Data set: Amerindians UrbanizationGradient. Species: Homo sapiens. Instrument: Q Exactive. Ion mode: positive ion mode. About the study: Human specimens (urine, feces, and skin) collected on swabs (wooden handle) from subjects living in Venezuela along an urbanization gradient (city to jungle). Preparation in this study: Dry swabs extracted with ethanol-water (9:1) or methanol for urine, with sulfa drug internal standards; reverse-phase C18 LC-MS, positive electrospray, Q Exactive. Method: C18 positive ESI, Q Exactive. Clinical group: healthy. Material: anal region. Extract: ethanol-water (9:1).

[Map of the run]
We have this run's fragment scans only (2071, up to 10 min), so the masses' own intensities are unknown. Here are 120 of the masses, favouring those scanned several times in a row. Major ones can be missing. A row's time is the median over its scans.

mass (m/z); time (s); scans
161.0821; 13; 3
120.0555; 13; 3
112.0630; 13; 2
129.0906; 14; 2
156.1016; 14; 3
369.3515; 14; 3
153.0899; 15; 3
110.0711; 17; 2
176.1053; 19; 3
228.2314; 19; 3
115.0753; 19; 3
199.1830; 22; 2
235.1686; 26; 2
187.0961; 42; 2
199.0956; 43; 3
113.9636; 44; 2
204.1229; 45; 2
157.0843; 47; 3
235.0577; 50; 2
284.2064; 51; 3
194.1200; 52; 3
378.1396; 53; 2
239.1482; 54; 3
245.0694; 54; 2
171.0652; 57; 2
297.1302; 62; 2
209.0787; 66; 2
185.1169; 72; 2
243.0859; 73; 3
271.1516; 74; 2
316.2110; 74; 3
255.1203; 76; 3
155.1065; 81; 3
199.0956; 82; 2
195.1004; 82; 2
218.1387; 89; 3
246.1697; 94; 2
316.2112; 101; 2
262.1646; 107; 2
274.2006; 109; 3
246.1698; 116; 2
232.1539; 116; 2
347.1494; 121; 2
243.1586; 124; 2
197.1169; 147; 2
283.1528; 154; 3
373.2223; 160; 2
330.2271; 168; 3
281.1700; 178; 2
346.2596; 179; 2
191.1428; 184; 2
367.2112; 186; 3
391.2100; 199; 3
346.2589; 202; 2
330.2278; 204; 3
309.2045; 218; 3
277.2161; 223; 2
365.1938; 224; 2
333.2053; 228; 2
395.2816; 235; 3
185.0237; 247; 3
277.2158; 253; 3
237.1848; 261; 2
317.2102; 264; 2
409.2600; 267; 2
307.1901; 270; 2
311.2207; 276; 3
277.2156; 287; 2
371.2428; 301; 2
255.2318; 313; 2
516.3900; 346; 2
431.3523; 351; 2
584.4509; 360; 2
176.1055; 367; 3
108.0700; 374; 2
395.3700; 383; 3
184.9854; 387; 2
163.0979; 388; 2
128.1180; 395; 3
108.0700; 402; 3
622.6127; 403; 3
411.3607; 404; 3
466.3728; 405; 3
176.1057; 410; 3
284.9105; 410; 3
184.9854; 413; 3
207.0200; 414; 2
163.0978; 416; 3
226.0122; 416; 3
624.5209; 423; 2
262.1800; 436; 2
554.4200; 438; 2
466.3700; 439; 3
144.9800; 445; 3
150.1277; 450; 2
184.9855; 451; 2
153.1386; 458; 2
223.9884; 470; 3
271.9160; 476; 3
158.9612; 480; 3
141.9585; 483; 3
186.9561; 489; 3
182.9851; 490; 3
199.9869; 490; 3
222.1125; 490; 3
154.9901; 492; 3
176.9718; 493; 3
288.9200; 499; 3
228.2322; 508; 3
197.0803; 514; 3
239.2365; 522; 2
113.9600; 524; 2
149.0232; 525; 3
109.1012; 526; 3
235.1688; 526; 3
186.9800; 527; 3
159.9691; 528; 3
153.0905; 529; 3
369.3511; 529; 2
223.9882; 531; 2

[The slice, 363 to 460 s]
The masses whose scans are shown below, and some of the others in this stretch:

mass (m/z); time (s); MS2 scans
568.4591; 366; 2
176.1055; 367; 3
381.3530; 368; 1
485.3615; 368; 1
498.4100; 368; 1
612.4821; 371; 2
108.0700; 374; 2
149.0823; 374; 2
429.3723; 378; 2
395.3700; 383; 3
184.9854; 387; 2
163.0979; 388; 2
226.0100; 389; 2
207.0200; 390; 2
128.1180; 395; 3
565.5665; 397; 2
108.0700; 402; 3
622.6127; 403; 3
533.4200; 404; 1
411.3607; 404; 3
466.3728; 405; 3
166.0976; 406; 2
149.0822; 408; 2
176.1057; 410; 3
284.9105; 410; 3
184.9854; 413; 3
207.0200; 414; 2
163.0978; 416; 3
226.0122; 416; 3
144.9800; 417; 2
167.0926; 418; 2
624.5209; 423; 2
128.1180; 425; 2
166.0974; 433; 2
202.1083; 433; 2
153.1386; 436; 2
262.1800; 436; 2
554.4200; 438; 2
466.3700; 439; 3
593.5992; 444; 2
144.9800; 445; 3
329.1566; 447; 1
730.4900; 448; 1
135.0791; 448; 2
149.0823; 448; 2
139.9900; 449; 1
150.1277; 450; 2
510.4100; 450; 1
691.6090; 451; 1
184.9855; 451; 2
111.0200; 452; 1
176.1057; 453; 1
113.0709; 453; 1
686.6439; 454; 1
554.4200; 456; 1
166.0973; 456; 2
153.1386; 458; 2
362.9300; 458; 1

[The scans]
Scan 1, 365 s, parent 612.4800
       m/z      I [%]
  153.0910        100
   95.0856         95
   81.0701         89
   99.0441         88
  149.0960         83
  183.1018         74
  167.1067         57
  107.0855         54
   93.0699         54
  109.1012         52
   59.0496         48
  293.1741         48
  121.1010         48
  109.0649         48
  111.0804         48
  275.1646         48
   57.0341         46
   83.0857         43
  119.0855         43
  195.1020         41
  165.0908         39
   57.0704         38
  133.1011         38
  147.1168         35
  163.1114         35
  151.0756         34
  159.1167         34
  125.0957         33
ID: Ion formula probably C35H66NO7+.
Fragment ions:
  293.1741 C17H25O4+
  275.1646 C17H23O3+
  195.1020 C11H15O3+
  183.1018 C10H15O3+
  167.1067 C10H15O2+
  165.0908 C10H13O2+
  163.1114 C11H15O+
  159.1167 C12H15+
  153.0910 C9H13O2+
  151.0756 C9H11O2+
  149.0960 C10H13O+
  147.1168 C11H15+
  119.0855 C9H11+
  111.0804 C7H11O+
  109.1012 C8H13+
  109.0649 C7H9O+
  107.0855 C8H11+
  99.0441 C5H7O2+
  95.0856 C7H11+
  93.0699 C7H9+
  83.0857 C6H11+
  81.0701 C6H9+
  59.0496 C3H7O+
  57.0704 C4H9+
  57.0341 C3H5O+

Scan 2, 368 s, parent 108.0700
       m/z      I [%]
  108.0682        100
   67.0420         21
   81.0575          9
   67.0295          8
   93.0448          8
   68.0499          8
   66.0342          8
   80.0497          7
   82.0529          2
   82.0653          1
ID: Small ions: 93.0448 C5H5N2+, 80.0497 C5H6N+, 68.0499 C4H6N+, 67.0295 C3H3N2+, 66.0342 C4H4N+.

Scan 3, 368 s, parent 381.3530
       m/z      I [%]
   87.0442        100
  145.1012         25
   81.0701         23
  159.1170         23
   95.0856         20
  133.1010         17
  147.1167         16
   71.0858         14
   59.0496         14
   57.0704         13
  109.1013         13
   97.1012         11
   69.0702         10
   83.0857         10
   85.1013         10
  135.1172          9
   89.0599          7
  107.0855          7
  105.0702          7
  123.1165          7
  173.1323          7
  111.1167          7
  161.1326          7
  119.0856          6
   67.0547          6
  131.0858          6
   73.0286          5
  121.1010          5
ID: Ion formula probably C28H45+. Possibly formed in the source.
Fragment ions:
  173.1323 C13H17+
  161.1326 C12H17+
  159.1170 C12H15+
  147.1167 C11H15+
  145.1012 C11H13+
  135.1172 C10H15+
  131.0858 C10H11+
  123.1165 C9H15+
  119.0856 C9H11+
  111.1167 C8H15+
  109.1013 C8H13+
  107.0855 C8H11+
  105.0702 C8H9+
  97.1012 C7H13+
  95.0856 C7H11+
  85.1013 C6H13+
  83.0857 C6H11+
  81.0701 C6H9+
  71.0858 C5H11+
  69.0702 C5H9+
  67.0547 C5H7+
  57.0704 C4H9+

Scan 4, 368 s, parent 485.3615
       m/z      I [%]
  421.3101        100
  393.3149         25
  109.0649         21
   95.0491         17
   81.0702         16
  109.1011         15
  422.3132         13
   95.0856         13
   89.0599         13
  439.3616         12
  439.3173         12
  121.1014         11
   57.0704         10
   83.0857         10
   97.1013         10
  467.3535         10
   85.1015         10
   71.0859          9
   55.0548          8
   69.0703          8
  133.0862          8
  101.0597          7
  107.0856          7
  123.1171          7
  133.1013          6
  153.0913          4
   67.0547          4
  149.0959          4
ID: Ion formula probably C29H50NaO4+. Another ion of the same compound would help confirm this.
Fragment ions:
  439.3173 C27H44NaO3+ (loss of C2H6O)
  153.0913 C9H13O2+
  123.1171 C9H15+
  109.1011 C8H13+
  109.0649 C7H9O+
  107.0856 C8H11+
  101.0597 C5H9O2+
  97.1013 C7H13+
  95.0856 C7H11+
  95.0491 C6H7O+
  85.1015 C6H13+
  83.0857 C6H11+
  81.0702 C6H9+
  71.0859 C5H11+
  69.0703 C5H9+
  57.0704 C4H9+
  55.0548 C4H7+

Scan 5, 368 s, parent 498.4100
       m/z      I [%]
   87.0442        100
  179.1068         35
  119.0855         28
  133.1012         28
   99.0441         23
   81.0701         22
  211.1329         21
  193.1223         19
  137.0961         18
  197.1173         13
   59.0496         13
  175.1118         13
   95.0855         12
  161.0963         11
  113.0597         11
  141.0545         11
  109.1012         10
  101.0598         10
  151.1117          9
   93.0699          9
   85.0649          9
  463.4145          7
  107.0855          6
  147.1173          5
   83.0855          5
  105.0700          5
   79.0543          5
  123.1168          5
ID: Small ions: 147.1173 C11H15+, 119.0855 C9H11+, 109.1012 C8H13+, 107.0855 C8H11+, 105.0700 C8H9+, 101.0598 C5H9O2+, 95.0855 C7H11+, 93.0699 C7H9+, 87.0442 C4H7O2+, 85.0649 C5H9O+, 83.0855 C6H11+, 81.0701 C6H9+, 59.0496 C3H7O+.

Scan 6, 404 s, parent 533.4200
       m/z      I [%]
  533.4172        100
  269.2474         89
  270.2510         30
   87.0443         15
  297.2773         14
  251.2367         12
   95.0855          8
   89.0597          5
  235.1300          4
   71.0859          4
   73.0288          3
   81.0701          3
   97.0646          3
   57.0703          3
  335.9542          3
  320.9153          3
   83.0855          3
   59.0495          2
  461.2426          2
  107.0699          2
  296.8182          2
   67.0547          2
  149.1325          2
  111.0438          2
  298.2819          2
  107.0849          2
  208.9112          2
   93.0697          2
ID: Small ions: 95.0855 C7H11+, 89.0597 C4H9O2+, 87.0443 C4H7O2+.

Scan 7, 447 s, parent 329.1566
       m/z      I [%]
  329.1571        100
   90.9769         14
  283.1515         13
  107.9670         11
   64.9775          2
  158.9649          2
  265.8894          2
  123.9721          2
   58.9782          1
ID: Ion formula probably C14H26NaO7+. Another ion of the same compound would help confirm this.

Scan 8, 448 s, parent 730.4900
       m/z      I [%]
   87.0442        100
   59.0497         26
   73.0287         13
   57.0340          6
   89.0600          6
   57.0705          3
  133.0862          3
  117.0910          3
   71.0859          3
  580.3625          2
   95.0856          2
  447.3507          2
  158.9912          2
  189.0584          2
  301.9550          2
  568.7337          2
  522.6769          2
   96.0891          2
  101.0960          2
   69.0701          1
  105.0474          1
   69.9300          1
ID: Small ions: 89.0600 C4H9O2+, 87.0442 C4H7O2+, 73.0287 C3H5O2+, 59.0497 C3H7O+, 57.0340 C3H5O+. Ranked ion formulas (unconfirmed): C42H68NO9+ 0.44; C39H72NO9S+ 0.12.

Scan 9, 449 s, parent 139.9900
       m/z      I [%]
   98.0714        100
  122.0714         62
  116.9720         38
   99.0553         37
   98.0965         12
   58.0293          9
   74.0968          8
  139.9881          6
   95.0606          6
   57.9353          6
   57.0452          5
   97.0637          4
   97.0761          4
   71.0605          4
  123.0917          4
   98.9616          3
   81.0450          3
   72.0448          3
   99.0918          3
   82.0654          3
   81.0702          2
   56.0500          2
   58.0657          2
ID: Unknown.

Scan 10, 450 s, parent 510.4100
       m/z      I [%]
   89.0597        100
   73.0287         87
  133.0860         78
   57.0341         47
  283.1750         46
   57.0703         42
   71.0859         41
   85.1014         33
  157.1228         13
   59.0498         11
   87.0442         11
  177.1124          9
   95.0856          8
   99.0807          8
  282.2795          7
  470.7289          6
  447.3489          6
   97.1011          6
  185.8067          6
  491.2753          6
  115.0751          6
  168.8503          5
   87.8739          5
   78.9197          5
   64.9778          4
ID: Small ions: 157.1228 C9H17O2+, 99.0807 C6H11O+, 97.1011 C7H13+, 95.0856 C7H11+, 89.0597 C4H9O2+, 87.0442 C4H7O2+, 85.1014 C6H13+, 73.0287 C3H5O2+, 71.0859 C5H11+, 59.0498 C3H7O+, 57.0703 C4H9+, 57.0341 C3H5O+. Possible markers: 89.0597 (polyethylene glycol unit).

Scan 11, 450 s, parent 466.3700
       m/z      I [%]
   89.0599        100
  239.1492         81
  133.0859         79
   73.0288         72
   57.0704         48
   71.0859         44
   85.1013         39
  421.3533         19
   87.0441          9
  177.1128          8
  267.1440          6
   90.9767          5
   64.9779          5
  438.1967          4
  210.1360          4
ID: Small ions: 89.0599 C4H9O2+, 87.0441 C4H7O2+, 85.1013 C6H13+, 73.0288 C3H5O2+, 71.0859 C5H11+, 57.0704 C4H9+. Possible markers: 89.0599 (polyethylene glycol unit).

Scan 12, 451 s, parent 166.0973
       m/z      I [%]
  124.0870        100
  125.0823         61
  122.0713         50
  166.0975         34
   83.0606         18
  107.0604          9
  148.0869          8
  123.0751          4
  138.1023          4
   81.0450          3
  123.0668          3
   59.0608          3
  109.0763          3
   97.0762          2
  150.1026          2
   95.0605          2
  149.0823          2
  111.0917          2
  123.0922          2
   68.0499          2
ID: Ion C8H12N3O+, likely [M+H]+ of C8H11N3O; structure open.
Fragment ions:
  166.0975 C8H12N3O+ precursor
  148.0869 C8H10N3+ (loss of H2O)
  124.0870 C6H10N3+ (loss of C2H2O)
  122.0713 C6H8N3+ (loss of C2H4O)
  107.0604 C6H7N2+ (loss of C2H5NO)
  83.0606 C4H7N2+ (loss of C4H5NO)
Structure candidates for C8H11N3O [M+H]+, most likely first:
  0.05 N-[(2-methylpyrimidin-4-yl)methyl]acetamide, CC(=O)NCc1ccnc(C)n1
  0.05 CC(=O)Cc1cnc(C)nc1N (in silico)
  0.03 Cc1ncc(CCC=O)c(N)n1 (in silico)
  0.87 something else

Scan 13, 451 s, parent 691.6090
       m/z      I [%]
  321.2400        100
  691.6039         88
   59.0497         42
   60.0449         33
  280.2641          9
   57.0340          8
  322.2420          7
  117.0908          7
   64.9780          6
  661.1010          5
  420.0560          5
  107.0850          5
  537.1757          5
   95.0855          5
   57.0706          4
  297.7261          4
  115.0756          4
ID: Small ions: 60.0449 C2H6NO+, 59.0497 C3H7O+, 57.0340 C3H5O+.

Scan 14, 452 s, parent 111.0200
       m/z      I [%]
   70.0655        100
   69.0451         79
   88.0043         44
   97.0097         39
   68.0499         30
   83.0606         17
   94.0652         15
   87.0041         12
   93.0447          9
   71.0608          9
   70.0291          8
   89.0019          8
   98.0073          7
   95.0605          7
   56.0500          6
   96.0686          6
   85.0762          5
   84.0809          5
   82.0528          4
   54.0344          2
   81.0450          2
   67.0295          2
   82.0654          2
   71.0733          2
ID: No annotation.

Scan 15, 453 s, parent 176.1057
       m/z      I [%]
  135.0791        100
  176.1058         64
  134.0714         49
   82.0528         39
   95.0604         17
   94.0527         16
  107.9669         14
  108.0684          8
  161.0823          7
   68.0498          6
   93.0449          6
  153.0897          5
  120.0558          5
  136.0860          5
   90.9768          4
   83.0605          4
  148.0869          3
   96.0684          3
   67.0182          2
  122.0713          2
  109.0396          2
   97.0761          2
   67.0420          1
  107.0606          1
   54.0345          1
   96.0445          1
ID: Ion formula probably C11H14NO+. This spectrum alone may not be enough to confirm it.

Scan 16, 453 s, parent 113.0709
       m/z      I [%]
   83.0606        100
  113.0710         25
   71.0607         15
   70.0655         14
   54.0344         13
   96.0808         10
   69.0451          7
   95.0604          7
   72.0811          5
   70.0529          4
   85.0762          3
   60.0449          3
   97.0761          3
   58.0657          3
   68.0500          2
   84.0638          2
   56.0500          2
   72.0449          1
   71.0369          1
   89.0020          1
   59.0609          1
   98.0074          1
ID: Ion C5H9N2O+, likely [M+H]+ of C5H8N2O; structure open.
Fragment ions:
  113.0710 C5H9N2O+ precursor
  95.0604 C5H7N2+ (loss of H2O)
  83.0606 C4H7N2+ (loss of CH2O)
  71.0607 C3H7N2+ (loss of C2H2O)
  70.0655 C4H8N+ (loss of HNCO)
  69.0451 C3H5N2+ (loss of C2H4O)
  54.0344 C3H4N+ (loss of C2H5NO)

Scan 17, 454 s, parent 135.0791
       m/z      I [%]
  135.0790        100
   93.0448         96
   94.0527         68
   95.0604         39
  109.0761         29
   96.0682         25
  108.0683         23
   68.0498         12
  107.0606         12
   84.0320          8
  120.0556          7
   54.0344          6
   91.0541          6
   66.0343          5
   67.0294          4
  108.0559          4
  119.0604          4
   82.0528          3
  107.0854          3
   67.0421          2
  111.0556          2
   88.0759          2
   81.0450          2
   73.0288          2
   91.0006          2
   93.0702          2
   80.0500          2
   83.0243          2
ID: Precursor loses HCN to 108.0683. Small ions: 120.0556 C6H6N3+, 107.0606 C6H7N2+, 95.0604 C5H7N2+, 93.0448 C5H5N2+, 91.0541 C7H7+, 68.0498 C4H6N+, 66.0343 C4H4N+.

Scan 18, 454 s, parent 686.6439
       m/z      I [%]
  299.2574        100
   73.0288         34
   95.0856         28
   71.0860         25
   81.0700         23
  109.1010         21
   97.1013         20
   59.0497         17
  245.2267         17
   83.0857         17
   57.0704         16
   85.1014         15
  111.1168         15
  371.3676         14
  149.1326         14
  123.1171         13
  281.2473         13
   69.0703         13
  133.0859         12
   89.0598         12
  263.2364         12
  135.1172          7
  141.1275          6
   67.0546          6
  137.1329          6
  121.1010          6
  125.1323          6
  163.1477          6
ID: Ion C45H84NO3+, likely [M+NH4]+ of C45H80O3; structure open.
Fragment ions:
  371.3676 C27H47+
  299.2574 C18H35O3+
  281.2473 C18H33O2+
  263.2364 C18H31O+
  245.2267 C18H29+
  163.1477 C12H19+
  149.1326 C11H17+
  141.1275 C9H17O+
  137.1329 C10H17+
  135.1172 C10H15+
  125.1323 C9H17+
  123.1171 C9H15+
  111.1168 C8H15+
  109.1010 C8H13+
  97.1013 C7H13+
  95.0856 C7H11+
  85.1014 C6H13+
  83.0857 C6H11+
  81.0700 C6H9+
  73.0288 C3H5O2+
  71.0860 C5H11+
  69.0703 C5H9+
  67.0546 C5H7+
  59.0497 C3H7O+
  57.0704 C4H9+

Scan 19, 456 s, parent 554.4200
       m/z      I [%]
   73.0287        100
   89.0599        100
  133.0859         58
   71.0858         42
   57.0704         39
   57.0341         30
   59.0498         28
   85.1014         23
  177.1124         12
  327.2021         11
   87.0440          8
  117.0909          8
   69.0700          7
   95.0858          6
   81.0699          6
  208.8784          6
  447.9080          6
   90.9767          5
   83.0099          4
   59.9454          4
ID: Small ions: 95.0858 C7H11+, 89.0599 C4H9O2+, 87.0440 C4H7O2+, 85.1014 C6H13+, 81.0699 C6H9+, 73.0287 C3H5O2+, 71.0858 C5H11+, 69.0700 C5H9+, 59.0498 C3H7O+, 57.0704 C4H9+, 57.0341 C3H5O+. Possible markers: 89.0599 (polyethylene glycol unit).

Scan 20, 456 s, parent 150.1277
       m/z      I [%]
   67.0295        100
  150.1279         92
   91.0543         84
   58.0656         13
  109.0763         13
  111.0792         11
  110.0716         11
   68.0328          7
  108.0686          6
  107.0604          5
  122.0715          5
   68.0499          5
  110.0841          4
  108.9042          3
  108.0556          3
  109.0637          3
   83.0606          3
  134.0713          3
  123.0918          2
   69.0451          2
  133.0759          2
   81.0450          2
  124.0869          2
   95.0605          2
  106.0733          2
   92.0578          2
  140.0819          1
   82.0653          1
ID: Composition C10H16N+; not identified further.

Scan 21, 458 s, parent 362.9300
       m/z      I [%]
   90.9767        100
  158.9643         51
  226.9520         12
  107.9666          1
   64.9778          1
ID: Likely salt cluster ion.

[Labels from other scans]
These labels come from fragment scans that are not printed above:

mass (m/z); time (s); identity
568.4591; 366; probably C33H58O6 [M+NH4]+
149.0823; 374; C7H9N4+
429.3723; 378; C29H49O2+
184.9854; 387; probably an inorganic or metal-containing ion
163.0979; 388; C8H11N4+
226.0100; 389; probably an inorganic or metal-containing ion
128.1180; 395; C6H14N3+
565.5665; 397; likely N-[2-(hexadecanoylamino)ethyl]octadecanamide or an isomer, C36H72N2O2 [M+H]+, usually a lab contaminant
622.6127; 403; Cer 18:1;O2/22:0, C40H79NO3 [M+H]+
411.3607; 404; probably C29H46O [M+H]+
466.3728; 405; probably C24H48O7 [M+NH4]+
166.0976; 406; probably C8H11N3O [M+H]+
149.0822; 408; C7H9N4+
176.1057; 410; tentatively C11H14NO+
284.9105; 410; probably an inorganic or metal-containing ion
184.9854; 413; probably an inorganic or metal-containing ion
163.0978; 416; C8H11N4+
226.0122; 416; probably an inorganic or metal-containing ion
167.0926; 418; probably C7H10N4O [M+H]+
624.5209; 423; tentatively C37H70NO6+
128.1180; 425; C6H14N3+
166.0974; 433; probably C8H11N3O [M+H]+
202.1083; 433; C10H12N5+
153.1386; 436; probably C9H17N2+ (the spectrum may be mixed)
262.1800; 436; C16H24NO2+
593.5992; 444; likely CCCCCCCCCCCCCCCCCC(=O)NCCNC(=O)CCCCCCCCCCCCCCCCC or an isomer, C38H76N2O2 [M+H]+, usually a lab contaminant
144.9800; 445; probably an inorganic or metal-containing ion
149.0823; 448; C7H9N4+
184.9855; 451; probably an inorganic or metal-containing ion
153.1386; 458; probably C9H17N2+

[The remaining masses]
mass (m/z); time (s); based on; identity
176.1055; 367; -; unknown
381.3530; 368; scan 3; tentatively C28H45+
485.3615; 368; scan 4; tentatively C29H50NaO4+
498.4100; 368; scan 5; unknown
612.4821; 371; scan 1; tentatively C35H66NO7+
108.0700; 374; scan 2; unknown
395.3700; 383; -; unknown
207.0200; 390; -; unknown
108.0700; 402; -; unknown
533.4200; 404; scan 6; unknown
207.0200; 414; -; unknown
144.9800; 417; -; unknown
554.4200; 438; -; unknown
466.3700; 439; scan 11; unknown
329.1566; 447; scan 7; tentatively C14H26NaO7+
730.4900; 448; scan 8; unknown
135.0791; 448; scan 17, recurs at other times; unknown (perhaps background, or a peak's tail)
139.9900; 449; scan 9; unknown
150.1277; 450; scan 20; probably C10H16N+
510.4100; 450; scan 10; unknown
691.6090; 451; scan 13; unknown
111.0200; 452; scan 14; unknown
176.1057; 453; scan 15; tentatively C11H14NO+
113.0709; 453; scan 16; probably C5H8N2O [M+H]+
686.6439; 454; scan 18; probably C45H80O3 [M+NH4]+
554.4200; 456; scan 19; unknown
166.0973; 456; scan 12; probably C8H11N3O [M+H]+
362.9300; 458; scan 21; probably a salt cluster ion